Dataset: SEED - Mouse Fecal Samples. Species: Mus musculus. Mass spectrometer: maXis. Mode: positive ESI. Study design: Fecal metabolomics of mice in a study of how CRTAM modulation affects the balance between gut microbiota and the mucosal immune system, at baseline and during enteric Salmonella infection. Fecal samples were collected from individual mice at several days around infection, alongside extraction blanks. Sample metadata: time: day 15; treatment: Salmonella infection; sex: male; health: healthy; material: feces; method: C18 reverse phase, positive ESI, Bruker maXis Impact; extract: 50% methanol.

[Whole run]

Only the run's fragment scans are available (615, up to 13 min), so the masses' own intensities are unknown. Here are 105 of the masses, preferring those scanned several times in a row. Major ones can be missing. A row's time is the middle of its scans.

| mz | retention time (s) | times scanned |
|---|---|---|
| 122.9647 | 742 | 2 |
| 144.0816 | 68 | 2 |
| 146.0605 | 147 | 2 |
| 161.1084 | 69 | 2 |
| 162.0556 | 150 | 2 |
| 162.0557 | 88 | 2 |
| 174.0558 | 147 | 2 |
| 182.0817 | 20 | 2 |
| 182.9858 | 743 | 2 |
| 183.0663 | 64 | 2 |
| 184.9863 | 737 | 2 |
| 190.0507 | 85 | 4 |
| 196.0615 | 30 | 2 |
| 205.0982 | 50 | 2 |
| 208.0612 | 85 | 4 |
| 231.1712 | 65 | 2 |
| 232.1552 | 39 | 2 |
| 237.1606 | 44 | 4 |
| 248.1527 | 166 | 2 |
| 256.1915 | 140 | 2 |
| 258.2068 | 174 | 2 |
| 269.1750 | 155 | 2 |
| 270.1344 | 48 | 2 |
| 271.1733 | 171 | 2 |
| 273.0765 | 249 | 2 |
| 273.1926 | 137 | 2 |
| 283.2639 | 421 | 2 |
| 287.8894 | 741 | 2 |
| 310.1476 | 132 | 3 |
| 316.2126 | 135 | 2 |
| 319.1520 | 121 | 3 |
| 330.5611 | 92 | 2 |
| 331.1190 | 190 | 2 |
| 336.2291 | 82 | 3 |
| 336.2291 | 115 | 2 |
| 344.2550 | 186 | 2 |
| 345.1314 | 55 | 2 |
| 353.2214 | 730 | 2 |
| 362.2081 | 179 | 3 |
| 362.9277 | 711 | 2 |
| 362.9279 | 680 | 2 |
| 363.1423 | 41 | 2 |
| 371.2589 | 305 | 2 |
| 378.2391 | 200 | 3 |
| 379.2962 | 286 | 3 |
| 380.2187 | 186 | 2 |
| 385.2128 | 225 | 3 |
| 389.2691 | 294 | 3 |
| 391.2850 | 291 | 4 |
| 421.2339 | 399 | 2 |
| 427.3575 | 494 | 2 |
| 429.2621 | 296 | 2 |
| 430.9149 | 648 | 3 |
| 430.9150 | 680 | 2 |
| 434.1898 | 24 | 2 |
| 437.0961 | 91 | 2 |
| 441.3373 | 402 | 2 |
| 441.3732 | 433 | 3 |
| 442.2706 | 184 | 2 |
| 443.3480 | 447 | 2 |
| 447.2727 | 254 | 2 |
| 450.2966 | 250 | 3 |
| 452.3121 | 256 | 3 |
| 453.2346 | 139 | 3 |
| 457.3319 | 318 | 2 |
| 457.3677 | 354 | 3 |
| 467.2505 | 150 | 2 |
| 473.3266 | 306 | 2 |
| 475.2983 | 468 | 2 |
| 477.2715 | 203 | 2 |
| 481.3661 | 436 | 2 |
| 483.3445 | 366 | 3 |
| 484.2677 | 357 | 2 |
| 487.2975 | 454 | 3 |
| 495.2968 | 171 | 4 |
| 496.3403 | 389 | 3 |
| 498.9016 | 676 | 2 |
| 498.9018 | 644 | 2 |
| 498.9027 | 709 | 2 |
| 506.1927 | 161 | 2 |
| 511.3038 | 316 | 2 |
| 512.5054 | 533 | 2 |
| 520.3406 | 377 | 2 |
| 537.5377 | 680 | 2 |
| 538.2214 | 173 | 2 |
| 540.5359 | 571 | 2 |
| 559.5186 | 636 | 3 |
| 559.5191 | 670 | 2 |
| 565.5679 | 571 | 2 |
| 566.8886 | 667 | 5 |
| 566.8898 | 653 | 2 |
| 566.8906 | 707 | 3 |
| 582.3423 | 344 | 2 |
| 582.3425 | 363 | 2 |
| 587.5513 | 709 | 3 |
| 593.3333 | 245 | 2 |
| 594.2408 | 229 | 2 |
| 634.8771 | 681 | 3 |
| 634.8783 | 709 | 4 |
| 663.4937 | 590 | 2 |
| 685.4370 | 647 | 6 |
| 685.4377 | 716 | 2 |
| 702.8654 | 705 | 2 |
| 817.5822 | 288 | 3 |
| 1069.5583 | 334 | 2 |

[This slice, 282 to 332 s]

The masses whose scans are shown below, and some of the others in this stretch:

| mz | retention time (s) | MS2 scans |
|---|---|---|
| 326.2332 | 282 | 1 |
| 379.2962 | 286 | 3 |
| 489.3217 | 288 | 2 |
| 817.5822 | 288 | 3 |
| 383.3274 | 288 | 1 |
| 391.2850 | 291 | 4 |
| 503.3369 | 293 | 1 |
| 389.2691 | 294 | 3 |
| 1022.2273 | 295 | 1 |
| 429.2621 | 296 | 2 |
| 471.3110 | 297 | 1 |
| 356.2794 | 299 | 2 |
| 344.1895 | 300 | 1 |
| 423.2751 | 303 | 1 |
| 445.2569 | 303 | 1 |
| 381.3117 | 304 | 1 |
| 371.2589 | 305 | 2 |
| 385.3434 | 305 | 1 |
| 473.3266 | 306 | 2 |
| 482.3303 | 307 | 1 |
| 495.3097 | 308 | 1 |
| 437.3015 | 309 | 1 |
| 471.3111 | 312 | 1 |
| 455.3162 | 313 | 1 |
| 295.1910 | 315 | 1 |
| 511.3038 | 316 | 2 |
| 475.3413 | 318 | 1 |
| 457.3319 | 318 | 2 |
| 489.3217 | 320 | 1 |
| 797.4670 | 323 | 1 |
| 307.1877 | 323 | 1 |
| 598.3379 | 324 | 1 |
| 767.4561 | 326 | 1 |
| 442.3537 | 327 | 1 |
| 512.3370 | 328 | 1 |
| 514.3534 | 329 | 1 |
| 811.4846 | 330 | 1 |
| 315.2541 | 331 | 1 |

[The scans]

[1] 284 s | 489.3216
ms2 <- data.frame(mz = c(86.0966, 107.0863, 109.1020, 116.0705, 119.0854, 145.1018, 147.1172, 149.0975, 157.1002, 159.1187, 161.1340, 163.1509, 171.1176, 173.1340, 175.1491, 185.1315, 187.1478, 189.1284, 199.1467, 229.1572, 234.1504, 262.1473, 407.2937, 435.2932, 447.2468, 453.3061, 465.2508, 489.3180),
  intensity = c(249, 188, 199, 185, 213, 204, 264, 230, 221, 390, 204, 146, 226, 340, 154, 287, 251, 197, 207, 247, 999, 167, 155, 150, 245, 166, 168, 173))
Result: Losses from the precursor: 3 H2O to 435.2932. By mass alone: 173.1340 C13H17+, 171.1176 C13H15+, 161.1340 C12H17+, 159.1187 C12H15+, 149.0975 C10H13O+, 147.1172 C11H15+, 145.1018 C11H13+, 116.0705 C5H10NO2+, 109.1020 C8H13+, 107.0863 C8H11+, 86.0966 C5H12N+. Possible markers: 86.0966 (leucine or isoleucine immonium). No confident formula. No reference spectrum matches.

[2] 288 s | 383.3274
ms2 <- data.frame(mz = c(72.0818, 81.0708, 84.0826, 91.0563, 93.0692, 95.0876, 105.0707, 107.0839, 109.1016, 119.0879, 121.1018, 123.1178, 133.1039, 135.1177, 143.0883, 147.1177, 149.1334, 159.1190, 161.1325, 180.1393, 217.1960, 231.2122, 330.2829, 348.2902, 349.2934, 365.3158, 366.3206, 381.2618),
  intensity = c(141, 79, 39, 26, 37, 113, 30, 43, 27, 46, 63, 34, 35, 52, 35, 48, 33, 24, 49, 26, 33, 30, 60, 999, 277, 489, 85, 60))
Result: Likely formula C22H42N2O3 ([M+H]+, ion C22H43N2O3+).
Fragment ions:
  m/z 365.3158 C22H41N2O2+ (loss of H2O)
  m/z 348.2902 C22H38NO2+ (loss of H2O + NH3)
  m/z 330.2829 C22H36NO+ (loss of 2 H2O + NH3)
  m/z 161.1325 C12H17+
  m/z 147.1177 C11H15+
  m/z 135.1177 C10H15+
  m/z 121.1018 C9H13+
  m/z 81.0708 C6H9+
  m/z 72.0818 C4H10N+

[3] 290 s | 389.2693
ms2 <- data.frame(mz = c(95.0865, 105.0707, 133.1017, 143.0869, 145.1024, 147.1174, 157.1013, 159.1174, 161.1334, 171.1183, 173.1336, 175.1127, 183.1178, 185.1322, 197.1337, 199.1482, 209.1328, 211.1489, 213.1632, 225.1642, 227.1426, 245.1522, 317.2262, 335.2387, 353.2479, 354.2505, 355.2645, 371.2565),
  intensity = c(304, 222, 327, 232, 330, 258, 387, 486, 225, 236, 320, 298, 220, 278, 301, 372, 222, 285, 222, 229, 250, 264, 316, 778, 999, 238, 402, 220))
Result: Ion formula C24H37O4+; adduct and structure open. Likely class: Steroids and steroid derivatives.
Fragment ions:
  m/z 353.2479 C24H33O2+ (loss of 2 H2O)
  m/z 335.2387 C24H31O+ (loss of 3 H2O)
  m/z 317.2262 C24H29+
  m/z 225.1642 C17H21+
  m/z 211.1489 C16H19+
  m/z 209.1328 C16H17+
  m/z 199.1482 C15H19+
  m/z 197.1337 C15H17+
  m/z 185.1322 C14H17+
  m/z 183.1178 C14H15+
  m/z 175.1127 C12H15O+
  m/z 173.1336 C13H17+
  m/z 171.1183 C13H15+
  m/z 161.1334 C12H17+
  m/z 159.1174 C12H15+
  m/z 157.1013 C12H13+
  m/z 147.1174 C11H15+
  m/z 145.1024 C11H13+
  m/z 143.0869 C11H11+
  m/z 133.1017 C10H13+
  m/z 105.0707 C8H9+
  m/z 95.0865 C7H11+
Ranked candidates:
  3,12-Diketocholanic acid, CC(CCC(=O)O)C1CCC2C3CCC4CC(=O)CCC4(C)C3CC(=O)C12C as [M+H]+ (0.27)
  CC(CCC(=O)O)C1CCC2C3C(=O)C(O)C4CC(O)CCC4(C)C3CCC12C as [M+H-H2O]+ (0.06)
  7-Ketodeoxycholic acid, CC(CCC(=O)O)C1CCC2C3C(=O)CC4CC(O)CCC4(C)C3CC(O)C12C as [M+H-H2O]+ (0.04)
  3,7-Diketocholanic acid, CC(CCC(=O)O)C1CCC2C3C(=O)CC4CC(=O)CCC4(C)C3CCC12C as [M+H]+ (0.03)
  CC(CCC(=O)O)C1CCC2C3C(=O)CC4CC(O)CCC4(C)C3C(O)CC12C as [M+H-H2O]+ (0.03)
  none of these (0.57)

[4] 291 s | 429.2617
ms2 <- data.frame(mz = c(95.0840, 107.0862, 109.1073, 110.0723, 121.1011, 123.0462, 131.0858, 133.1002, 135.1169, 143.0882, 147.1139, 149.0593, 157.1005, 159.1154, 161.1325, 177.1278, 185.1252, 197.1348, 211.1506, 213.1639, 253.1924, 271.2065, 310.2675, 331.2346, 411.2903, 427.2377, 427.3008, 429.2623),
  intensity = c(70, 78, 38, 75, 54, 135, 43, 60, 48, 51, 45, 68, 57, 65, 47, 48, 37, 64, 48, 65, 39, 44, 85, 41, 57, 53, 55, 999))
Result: Best ion formula, uncertain: C24H38NaO5+. This scan alone may not settle the call.
Fragment ions:
  m/z 429.2623 C24H38NaO5+ (precursor)
  m/z 310.2675 C23H34+•
  m/z 211.1506 C16H19+
  m/z 197.1348 C15H17+
  m/z 177.1278 C12H17O+
  m/z 161.1325 C12H17+
  m/z 149.0593 C7H10NaO2+
  m/z 135.1169 C10H15+
  m/z 131.0858 C10H11+
  m/z 121.1011 C9H13+
  m/z 107.0862 C8H11+
Ranked candidates for C24H38O5 [M+Na]+:
  3-alpha-7-beta-12-keto, CC(CCC(=O)O)C1CCC2C3C(O)CC4CC(O)CCC4(C)C3CC(=O)C12C (0.14)
  none of these (0.86)

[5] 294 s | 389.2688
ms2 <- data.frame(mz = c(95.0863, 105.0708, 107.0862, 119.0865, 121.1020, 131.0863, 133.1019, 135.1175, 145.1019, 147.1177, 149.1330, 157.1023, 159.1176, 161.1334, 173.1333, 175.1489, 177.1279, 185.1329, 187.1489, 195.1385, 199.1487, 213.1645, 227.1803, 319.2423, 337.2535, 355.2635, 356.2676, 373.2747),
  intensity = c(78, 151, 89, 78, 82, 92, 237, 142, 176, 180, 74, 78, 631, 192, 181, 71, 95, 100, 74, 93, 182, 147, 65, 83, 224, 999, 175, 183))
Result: Ion formula C24H37O4+; adduct and structure open. Likely class: Steroids and steroid derivatives.
Fragment ions:
  m/z 227.1803 C17H23+
  m/z 213.1645 C16H21+
  m/z 199.1487 C15H19+
  m/z 195.1385 C12H19O2+
  m/z 187.1489 C14H19+
  m/z 185.1329 C14H17+
  m/z 177.1279 C12H17O+
  m/z 175.1489 C13H19+
  m/z 173.1333 C13H17+
  m/z 161.1334 C12H17+
  m/z 159.1176 C12H15+
  m/z 157.1023 C12H13+
  m/z 149.1330 C11H17+
  m/z 147.1177 C11H15+
  m/z 145.1019 C11H13+
  m/z 135.1175 C10H15+
  m/z 133.1019 C10H13+
  m/z 131.0863 C10H11+
  m/z 121.1020 C9H13+
  m/z 119.0865 C9H11+
  m/z 107.0862 C8H11+
  m/z 105.0708 C8H9+
  m/z 95.0863 C7H11+

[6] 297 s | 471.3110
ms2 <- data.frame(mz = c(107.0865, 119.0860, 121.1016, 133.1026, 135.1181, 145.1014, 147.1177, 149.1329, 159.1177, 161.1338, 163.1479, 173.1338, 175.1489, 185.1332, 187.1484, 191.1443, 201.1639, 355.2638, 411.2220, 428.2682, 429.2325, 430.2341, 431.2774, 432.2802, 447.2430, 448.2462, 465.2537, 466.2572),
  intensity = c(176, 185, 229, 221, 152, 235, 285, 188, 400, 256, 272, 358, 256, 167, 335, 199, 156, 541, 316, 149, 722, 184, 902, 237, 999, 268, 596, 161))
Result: Likely formula C29H42O5 ([M+H]+, ion C29H43O5+). This scan alone may not settle the call.
Fragment ions:
  m/z 355.2638 C24H35O2+
  m/z 201.1639 C15H21+
  m/z 191.1443 C13H19O+
  m/z 187.1484 C14H19+
  m/z 185.1332 C14H17+
  m/z 175.1489 C13H19+
  m/z 173.1338 C13H17+
  m/z 163.1479 C12H19+
  m/z 161.1338 C12H17+
  m/z 159.1177 C12H15+
  m/z 149.1329 C11H17+
  m/z 147.1177 C11H15+
  m/z 145.1014 C11H13+
  m/z 135.1181 C10H15+
  m/z 133.1026 C10H13+
  m/z 121.1016 C9H13+
  m/z 119.0860 C9H11+
  m/z 107.0865 C8H11+

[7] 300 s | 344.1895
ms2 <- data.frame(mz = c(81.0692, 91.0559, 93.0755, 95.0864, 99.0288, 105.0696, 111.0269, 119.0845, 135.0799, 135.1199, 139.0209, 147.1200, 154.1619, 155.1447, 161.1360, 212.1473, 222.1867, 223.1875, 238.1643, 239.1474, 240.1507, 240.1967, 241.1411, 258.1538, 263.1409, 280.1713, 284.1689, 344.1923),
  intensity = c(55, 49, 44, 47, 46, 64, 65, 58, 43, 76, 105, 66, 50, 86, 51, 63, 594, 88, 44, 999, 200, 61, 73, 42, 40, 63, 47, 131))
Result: Best ion formula, uncertain: C17H30NO4S+.
Fragment ions:
  m/z 344.1923 C17H30NO4S+ (precursor)
  m/z 284.1689 C15H26NO2S+ (loss of C2H4O2)
  m/z 258.1538 C13H24NO2S+ (loss of C4H6O2)
  m/z 240.1967 C14H26NO2+
  m/z 239.1474 C14H23OS+
  m/z 238.1643 C14H24NS+
  m/z 222.1867 C14H24NO+
  m/z 212.1473 C12H22NS+
  m/z 161.1360 C9H21S+
  m/z 155.1447 C10H19O+
  m/z 147.1200 C8H19S+
  m/z 139.0209 C7H7OS+
  m/z 111.0269 C6H7S+
  m/z 105.0696 C8H9+
  m/z 95.0864 C7H11+
  m/z 91.0559 C7H7+
  m/z 81.0692 C6H9+

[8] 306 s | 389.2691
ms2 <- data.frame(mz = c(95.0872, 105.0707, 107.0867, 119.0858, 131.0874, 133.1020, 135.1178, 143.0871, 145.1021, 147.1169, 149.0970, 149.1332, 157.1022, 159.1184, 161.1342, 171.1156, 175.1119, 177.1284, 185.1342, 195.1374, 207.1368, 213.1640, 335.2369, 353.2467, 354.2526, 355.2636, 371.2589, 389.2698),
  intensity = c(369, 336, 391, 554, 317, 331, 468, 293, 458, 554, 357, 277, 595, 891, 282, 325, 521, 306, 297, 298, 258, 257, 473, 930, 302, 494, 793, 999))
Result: Ion formula C24H37O4+; adduct and structure open.
Fragment ions:
  m/z 389.2698 C24H37O4+ (precursor)
  m/z 371.2589 C24H35O3+ (loss of H2O)
  m/z 335.2369 C24H31O+ (loss of 3 H2O)
  m/z 213.1640 C16H21+
  m/z 185.1342 C14H17+
  m/z 177.1284 C12H17O+
  m/z 175.1119 C12H15O+
  m/z 161.1342 C12H17+
  m/z 159.1184 C12H15+
  m/z 157.1022 C12H13+
  m/z 149.1332 C11H17+
  m/z 149.0970 C10H13O+
  m/z 147.1169 C11H15+
  m/z 145.1021 C11H13+
  m/z 143.0871 C11H11+
  m/z 135.1178 C10H15+
  m/z 133.1020 C10H13+
  m/z 131.0874 C10H11+
  m/z 119.0858 C9H11+
  m/z 107.0867 C8H11+
  m/z 105.0707 C8H9+
  m/z 95.0872 C7H11+

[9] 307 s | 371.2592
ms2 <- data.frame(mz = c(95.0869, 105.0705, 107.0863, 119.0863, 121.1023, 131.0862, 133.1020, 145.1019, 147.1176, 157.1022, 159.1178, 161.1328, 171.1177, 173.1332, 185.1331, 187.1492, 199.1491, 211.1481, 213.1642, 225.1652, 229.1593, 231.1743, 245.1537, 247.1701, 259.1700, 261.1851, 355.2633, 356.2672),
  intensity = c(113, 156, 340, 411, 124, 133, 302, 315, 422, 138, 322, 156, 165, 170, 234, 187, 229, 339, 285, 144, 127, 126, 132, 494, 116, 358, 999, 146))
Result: Ion formula C24H35O3+; adduct and structure open. Likely class: Steroids and steroid derivatives.
Fragment ions:
  m/z 261.1851 C17H25O2+
  m/z 259.1700 C17H23O2+
  m/z 247.1701 C16H23O2+
  m/z 245.1537 C16H21O2+
  m/z 231.1743 C16H23O+
  m/z 229.1593 C16H21O+
  m/z 225.1652 C17H21+
  m/z 213.1642 C16H21+
  m/z 211.1481 C16H19+
  m/z 199.1491 C15H19+
  m/z 187.1492 C14H19+
  m/z 185.1331 C14H17+
  m/z 173.1332 C13H17+
  m/z 171.1177 C13H15+
  m/z 161.1328 C12H17+
  m/z 159.1178 C12H15+
  m/z 157.1022 C12H13+
  m/z 147.1176 C11H15+
  m/z 145.1019 C11H13+
  m/z 133.1020 C10H13+
  m/z 131.0862 C10H11+
  m/z 121.1023 C9H13+
  m/z 119.0863 C9H11+
  m/z 107.0863 C8H11+
  m/z 105.0705 C8H9+
  m/z 95.0869 C7H11+

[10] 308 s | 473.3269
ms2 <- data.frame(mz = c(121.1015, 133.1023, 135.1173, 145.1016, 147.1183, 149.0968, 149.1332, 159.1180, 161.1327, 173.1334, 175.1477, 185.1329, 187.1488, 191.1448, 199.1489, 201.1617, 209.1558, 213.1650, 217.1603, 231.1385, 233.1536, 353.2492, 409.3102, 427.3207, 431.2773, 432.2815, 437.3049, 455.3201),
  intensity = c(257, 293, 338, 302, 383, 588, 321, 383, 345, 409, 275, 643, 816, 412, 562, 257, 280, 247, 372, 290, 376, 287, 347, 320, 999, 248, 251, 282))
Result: Likely formula C29H44O5 ([M+H]+, ion C29H45O5+).
Fragment ions:
  m/z 455.3201 C29H43O4+ (loss of H2O)
  m/z 437.3049 C29H41O3+ (loss of 2 H2O)
  m/z 427.3207 C28H43O3+ (loss of CH2O2)
  m/z 409.3102 C28H41O2+ (loss of CH2O2 + H2O)
  m/z 353.2492 C24H33O2+
  m/z 233.1536 C15H21O2+
  m/z 231.1385 C15H19O2+
  m/z 217.1603 C15H21O+
  m/z 213.1650 C16H21+
  m/z 209.1558 C13H21O2+
  m/z 199.1489 C15H19+
  m/z 191.1448 C13H19O+
  m/z 187.1488 C14H19+
  m/z 185.1329 C14H17+
  m/z 173.1334 C13H17+
  m/z 161.1327 C12H17+
  m/z 159.1180 C12H15+
  m/z 149.1332 C11H17+
  m/z 149.0968 C10H13O+
  m/z 147.1183 C11H15+
  m/z 145.1016 C11H13+
  m/z 135.1173 C10H15+
  m/z 133.1023 C10H13+
  m/z 121.1015 C9H13+

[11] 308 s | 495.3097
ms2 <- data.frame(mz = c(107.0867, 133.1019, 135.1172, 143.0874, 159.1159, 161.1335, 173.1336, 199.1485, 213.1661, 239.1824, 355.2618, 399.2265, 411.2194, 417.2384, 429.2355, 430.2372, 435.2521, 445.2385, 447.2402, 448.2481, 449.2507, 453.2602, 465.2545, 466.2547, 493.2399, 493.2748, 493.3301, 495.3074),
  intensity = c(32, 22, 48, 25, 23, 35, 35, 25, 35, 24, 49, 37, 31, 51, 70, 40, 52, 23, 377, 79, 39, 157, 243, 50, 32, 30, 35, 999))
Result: Appears at about the same time as scan 10, and together they fit one molecule, C29H44O5, as [M+H]+ there and [M+Na]+ here. So this ion is probably C29H44NaO5+.

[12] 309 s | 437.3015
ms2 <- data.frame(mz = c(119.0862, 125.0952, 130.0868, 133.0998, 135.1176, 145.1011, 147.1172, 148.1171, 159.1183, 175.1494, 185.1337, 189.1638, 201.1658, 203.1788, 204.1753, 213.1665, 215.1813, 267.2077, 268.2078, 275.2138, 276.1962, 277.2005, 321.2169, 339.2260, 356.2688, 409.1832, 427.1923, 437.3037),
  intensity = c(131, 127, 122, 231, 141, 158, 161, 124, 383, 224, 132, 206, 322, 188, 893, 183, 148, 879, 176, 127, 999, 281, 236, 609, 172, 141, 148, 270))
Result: By mass alone: 159.1183 C12H15+, 147.1172 C11H15+, 135.1176 C10H15+, 119.0862 C9H11+. No confident formula. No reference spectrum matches.

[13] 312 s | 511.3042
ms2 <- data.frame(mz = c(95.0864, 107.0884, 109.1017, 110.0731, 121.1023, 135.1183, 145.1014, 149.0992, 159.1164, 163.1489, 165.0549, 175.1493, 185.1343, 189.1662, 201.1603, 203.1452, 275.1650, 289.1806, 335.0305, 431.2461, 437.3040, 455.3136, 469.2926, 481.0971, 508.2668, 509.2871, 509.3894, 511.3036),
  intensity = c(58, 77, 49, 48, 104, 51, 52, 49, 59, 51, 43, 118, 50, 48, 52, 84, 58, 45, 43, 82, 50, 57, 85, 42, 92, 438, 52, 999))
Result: Best ion formula, uncertain: C29H44NaO6+.
Fragment ions:
  m/z 511.3036 C29H44NaO6+ (precursor)
  m/z 469.2926 C27H42NaO5+ (loss of C2H2O)
  m/z 455.3136 C27H44NaO4+ (loss of C2O2)
  m/z 437.3040 C27H42NaO3+ (loss of C2H2O3)
  m/z 431.2461 C25H35O6+ (loss of C4H9Na)
  m/z 203.1452 C14H19O+
  m/z 189.1662 C14H21+
  m/z 185.1343 C14H17+
  m/z 175.1493 C13H19+
  m/z 165.0549 C9H9O3+
  m/z 163.1489 C12H19+
  m/z 145.1014 C11H13+
  m/z 135.1183 C10H15+
  m/z 121.1023 C9H13+
  m/z 109.1017 C8H13+
  m/z 95.0864 C7H11+

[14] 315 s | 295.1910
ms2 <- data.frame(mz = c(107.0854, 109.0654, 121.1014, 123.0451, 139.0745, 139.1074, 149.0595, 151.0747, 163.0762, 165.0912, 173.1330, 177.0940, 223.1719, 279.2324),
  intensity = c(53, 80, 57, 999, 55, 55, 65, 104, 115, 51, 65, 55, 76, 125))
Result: Likely formula C17H26O4 ([M+H]+, ion C17H27O4+).
Fragment ions:
  m/z 223.1719 C14H23O2+ (loss of C3H4O2)
  m/z 173.1330 C13H17+
  m/z 165.0912 C10H13O2+
  m/z 163.0762 C10H11O2+
  m/z 149.0595 C9H9O2+
  m/z 123.0451 C7H7O2+
  m/z 121.1014 C9H13+
  m/z 109.0654 C7H9O+
  m/z 107.0854 C8H11+
Ranked candidates for C17H26O4 [M+H]+:
  11-(3,4-dihydroxyphenyl)undecanoic acid, O=C(O)CCCCCCCCCCc1ccc(O)c(O)c1 (0.05)
  1-(3,5-dihydroxyphenyl)nonan-2-yl acetate, CCCCCCCC(Cc1cc(O)cc(O)c1)OC(C)=O (0.03)
  O=C(O)CCCCCCCCCCc1cc(O)cc(O)c1 (in silico) (0.03)
  none of these (0.89)

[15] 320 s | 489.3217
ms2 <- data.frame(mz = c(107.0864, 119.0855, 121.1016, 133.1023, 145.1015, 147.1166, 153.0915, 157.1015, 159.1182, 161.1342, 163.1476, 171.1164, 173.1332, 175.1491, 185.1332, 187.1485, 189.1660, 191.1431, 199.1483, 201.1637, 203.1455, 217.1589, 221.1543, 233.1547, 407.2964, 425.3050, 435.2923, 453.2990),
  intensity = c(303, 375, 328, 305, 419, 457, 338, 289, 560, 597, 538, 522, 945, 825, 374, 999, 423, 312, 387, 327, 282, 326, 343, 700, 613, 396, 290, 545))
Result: Likely formula C29H44O6 ([M+H]+, ion C29H45O6+).
Fragment ions:
  m/z 435.2923 C29H39O3+ (loss of 3 H2O)
  m/z 425.3050 C28H41O3+ (loss of CH2O2 + H2O)
  m/z 407.2964 C28H39O2+
  m/z 233.1547 C15H21O2+
  m/z 221.1543 C14H21O2+
  m/z 217.1589 C15H21O+
  m/z 203.1455 C14H19O+
  m/z 201.1637 C15H21+
  m/z 199.1483 C15H19+
  m/z 191.1431 C13H19O+
  m/z 189.1660 C14H21+
  m/z 187.1485 C14H19+
  m/z 185.1332 C14H17+
  m/z 175.1491 C13H19+
  m/z 173.1332 C13H17+
  m/z 161.1342 C12H17+
  m/z 159.1182 C12H15+
  m/z 157.1015 C12H13+
  m/z 153.0915 C9H13O2+
  m/z 147.1166 C11H15+
  m/z 145.1015 C11H13+
  m/z 133.1023 C10H13+
  m/z 121.1016 C9H13+
  m/z 119.0855 C9H11+
  m/z 107.0864 C8H11+
Ranked candidates for C29H44O6 [M+H]+:
  CC1(C)CCC2(C(=O)O)CCC3=C(CCC4C3(C)CCC3C4(C)CC(O)C(O)C3(C)C(=O)O)C2C1 (0.16)
  none of these (0.84)

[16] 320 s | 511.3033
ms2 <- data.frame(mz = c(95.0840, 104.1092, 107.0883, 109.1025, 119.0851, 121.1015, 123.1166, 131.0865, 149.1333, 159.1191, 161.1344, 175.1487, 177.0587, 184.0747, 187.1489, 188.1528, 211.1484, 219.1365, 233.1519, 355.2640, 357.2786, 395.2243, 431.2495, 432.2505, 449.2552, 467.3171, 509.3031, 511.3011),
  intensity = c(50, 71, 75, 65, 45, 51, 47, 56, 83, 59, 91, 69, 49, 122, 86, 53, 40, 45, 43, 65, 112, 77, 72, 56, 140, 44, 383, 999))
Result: Elutes with scan 15, and the two masses fit one molecule, C29H44O6, as [M+H]+ there and [M+Na]+ here. From this scan alone: Losses from the precursor: CO2 to 467.3171. By mass alone: 161.1344 C12H17+, 149.1333 C11H17+, 131.0865 C10H11+, 121.1015 C9H13+, 109.1025 C8H13+. No confident formula. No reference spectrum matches.

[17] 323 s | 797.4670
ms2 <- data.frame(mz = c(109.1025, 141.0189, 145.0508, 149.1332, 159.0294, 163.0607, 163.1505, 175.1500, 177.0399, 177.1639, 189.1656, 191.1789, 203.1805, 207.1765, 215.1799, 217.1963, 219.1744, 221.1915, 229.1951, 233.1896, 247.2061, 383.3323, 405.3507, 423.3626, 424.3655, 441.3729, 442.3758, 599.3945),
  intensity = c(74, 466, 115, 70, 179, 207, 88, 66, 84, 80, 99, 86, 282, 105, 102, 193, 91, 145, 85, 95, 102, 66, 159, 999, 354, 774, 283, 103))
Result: [M+H]+ of C42H68O14; a weak lead is Soyasaponin III, CC1(C)CC(O)C2(C)CCC3(C)C(=CCC4C5(C)CCC(OC6OC(C(=O)O)C(O)C(O)C6OC6OC(CO)C(O)C(O)C6O)C(C)(CO)C5CCC43C)C2C1 or something close to it. Likely class: Prenol lipids.
Fragment ions:
  m/z 599.3945 C36H55O7+
  m/z 441.3729 C30H49O2+
  m/z 423.3626 C30H47O+
  m/z 383.3323 C27H43O+
  m/z 247.2061 C17H27O+
  m/z 229.1951 C17H25+
  m/z 221.1915 C15H25O+
  m/z 219.1744 C15H23O+
  m/z 217.1963 C16H25+
  m/z 215.1799 C16H23+
  m/z 207.1765 C14H23O+
  m/z 203.1805 C15H23+
  m/z 189.1656 C14H21+
  m/z 177.1639 C13H21+
  m/z 177.0399 C6H9O6+
  m/z 175.1500 C13H19+
  m/z 163.0607 C6H11O5+
  m/z 159.0294 C6H7O5+
  m/z 149.1332 C11H17+
  m/z 145.0508 C6H9O4+
  m/z 141.0189 C6H5O4+
  m/z 109.1025 C8H13+

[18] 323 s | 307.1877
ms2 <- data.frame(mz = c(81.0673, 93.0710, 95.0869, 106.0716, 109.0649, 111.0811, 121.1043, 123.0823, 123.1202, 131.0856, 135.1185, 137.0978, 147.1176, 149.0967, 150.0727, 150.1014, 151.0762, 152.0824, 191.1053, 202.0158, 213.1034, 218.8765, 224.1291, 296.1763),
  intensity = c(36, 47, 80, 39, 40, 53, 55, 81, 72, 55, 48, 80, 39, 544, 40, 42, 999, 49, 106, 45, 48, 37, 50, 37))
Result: By mass alone: 137.0978 C9H13O+, 123.0823 C8H11O+, 95.0869 C7H11+. Formula candidates: C13H27N2O6+, score 0.17. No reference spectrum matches.

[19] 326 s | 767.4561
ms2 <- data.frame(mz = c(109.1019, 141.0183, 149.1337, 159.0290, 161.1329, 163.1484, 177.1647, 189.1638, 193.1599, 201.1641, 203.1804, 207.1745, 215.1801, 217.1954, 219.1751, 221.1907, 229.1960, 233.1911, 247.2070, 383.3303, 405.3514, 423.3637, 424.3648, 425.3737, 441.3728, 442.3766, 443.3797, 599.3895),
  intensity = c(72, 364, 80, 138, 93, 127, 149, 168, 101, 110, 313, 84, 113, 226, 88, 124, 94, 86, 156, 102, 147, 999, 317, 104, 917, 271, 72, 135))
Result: Likely Soyasaponin IV, CC1(C)CC(O)C2(C)CCC3(C)C(=CCC4C5(C)CCC(OC6OC(C(=O)O)C(O)C(O)C6OC6OCC(O)C(O)C6O)C(C)(CO)C5CCC43C)C2C1 or a close isomer (C41H66O13, [M+H]+).
Fragment ions:
  m/z 441.3728 C30H49O2+
  m/z 423.3637 C30H47O+
  m/z 405.3514 C30H45+
  m/z 383.3303 C27H43O+
  m/z 247.2070 C17H27O+
  m/z 233.1911 C16H25O+
  m/z 229.1960 C17H25+
  m/z 221.1907 C15H25O+
  m/z 219.1751 C15H23O+
  m/z 217.1954 C16H25+
  m/z 215.1801 C16H23+
  m/z 207.1745 C14H23O+
  m/z 203.1804 C15H23+
  m/z 201.1641 C15H21+
  m/z 193.1599 C13H21O+
  m/z 189.1638 C14H21+
  m/z 177.1647 C13H21+
  m/z 163.1484 C12H19+
  m/z 161.1329 C12H17+
  m/z 159.0290 C6H7O5+
  m/z 149.1337 C11H17+
  m/z 141.0183 C6H5O4+
  m/z 109.1019 C8H13+
Ranked candidates for C41H66O13 [M+H]+:
  Soyasaponin IV, CC1(C)CC(O)C2(C)CCC3(C)C(=CCC4C5(C)CCC(OC6OC(C(=O)O)C(O)C(O)C6OC6OCC(O)C(O)C6O)C(C)(CO)C5CCC43C)C2C1 (0.31)
  CC1(C)CC(O)C2(C)CCC3(C)C(=CCC4C5(C)CCC(OC6OC(C(=O)O)C(O)C(O)C6OC6OC(CO)C(O)C6O)C(C)(CO)C5CCC43C)C2C1 (0.05)
  none of these (0.64)

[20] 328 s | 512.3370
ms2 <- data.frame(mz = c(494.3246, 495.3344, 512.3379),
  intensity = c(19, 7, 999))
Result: Best ion formula, uncertain: C31H46NO5+. This scan alone may not settle the call.

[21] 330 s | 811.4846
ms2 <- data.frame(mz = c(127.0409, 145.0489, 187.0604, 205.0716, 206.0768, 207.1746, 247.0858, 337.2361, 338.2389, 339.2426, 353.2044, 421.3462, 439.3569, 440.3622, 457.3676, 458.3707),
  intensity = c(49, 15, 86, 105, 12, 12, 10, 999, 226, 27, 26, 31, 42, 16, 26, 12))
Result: Ion formula C43H71O14+; adduct and structure open. This scan alone may not settle the call.

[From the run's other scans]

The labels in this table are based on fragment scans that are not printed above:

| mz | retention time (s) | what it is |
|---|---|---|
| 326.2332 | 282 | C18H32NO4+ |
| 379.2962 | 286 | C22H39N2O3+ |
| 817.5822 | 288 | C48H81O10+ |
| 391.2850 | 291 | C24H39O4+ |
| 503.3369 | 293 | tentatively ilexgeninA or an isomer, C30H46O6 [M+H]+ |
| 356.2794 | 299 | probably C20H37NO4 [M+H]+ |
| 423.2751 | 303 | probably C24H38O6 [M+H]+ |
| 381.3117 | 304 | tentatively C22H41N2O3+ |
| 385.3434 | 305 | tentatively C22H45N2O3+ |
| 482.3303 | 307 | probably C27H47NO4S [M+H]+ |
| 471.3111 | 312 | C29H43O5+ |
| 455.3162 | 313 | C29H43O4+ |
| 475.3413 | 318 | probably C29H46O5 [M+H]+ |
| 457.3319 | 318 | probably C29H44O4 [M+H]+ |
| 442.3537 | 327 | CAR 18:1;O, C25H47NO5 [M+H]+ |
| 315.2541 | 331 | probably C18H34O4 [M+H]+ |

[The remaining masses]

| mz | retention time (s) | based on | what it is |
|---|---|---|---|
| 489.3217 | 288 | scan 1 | unknown |
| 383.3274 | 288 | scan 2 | probably C22H42N2O3 [M+H]+ |
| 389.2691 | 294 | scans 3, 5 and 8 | C24H37O4+ |
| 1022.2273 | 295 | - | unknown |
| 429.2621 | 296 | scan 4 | tentatively C24H38NaO5+ |
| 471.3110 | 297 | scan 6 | probably C29H42O5 [M+H]+ |
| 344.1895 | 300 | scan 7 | tentatively C17H30NO4S+ |
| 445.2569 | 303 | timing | probably [M+Na]+ of the molecule that gives 423.2751 (C24H38O6) |
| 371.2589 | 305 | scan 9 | C24H35O3+ |
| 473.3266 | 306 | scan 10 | probably C29H44O5 [M+H]+ |
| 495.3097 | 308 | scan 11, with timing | probably [M+Na]+ of the molecule that gives 473.3266 (C29H44O5) |
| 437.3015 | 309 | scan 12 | unknown |
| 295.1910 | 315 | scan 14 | probably C17H26O4 [M+H]+ |
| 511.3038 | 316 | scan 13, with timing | probably [M+Na]+ of the molecule that gives 489.3217 (C29H44O6) |
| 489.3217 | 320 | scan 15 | probably C29H44O6 [M+H]+ |
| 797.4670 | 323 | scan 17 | tentatively Soyasaponin III or an isomer, C42H68O14 [M+H]+ |
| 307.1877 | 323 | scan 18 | unknown |
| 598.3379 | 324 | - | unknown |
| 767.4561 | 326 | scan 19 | likely Soyasaponin IV or an isomer, C41H66O13 [M+H]+ |
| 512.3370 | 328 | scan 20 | tentatively C31H46NO5+ |
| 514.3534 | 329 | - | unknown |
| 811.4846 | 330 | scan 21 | probably C43H71O14+ |

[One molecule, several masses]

- At 303 s, 2 masses probably come from one molecule, C24H38O6: 423.2751 [M+H]+ and 445.2569 [M+Na]+.
- At 306 s, 2 masses probably come from one molecule, C29H44O5: 473.3266 [M+H]+ and 495.3097 [M+Na]+.
- At 320 s, 2 masses probably come from one molecule, C29H44O6: 489.3217 [M+H]+ and 511.3038 [M+Na]+.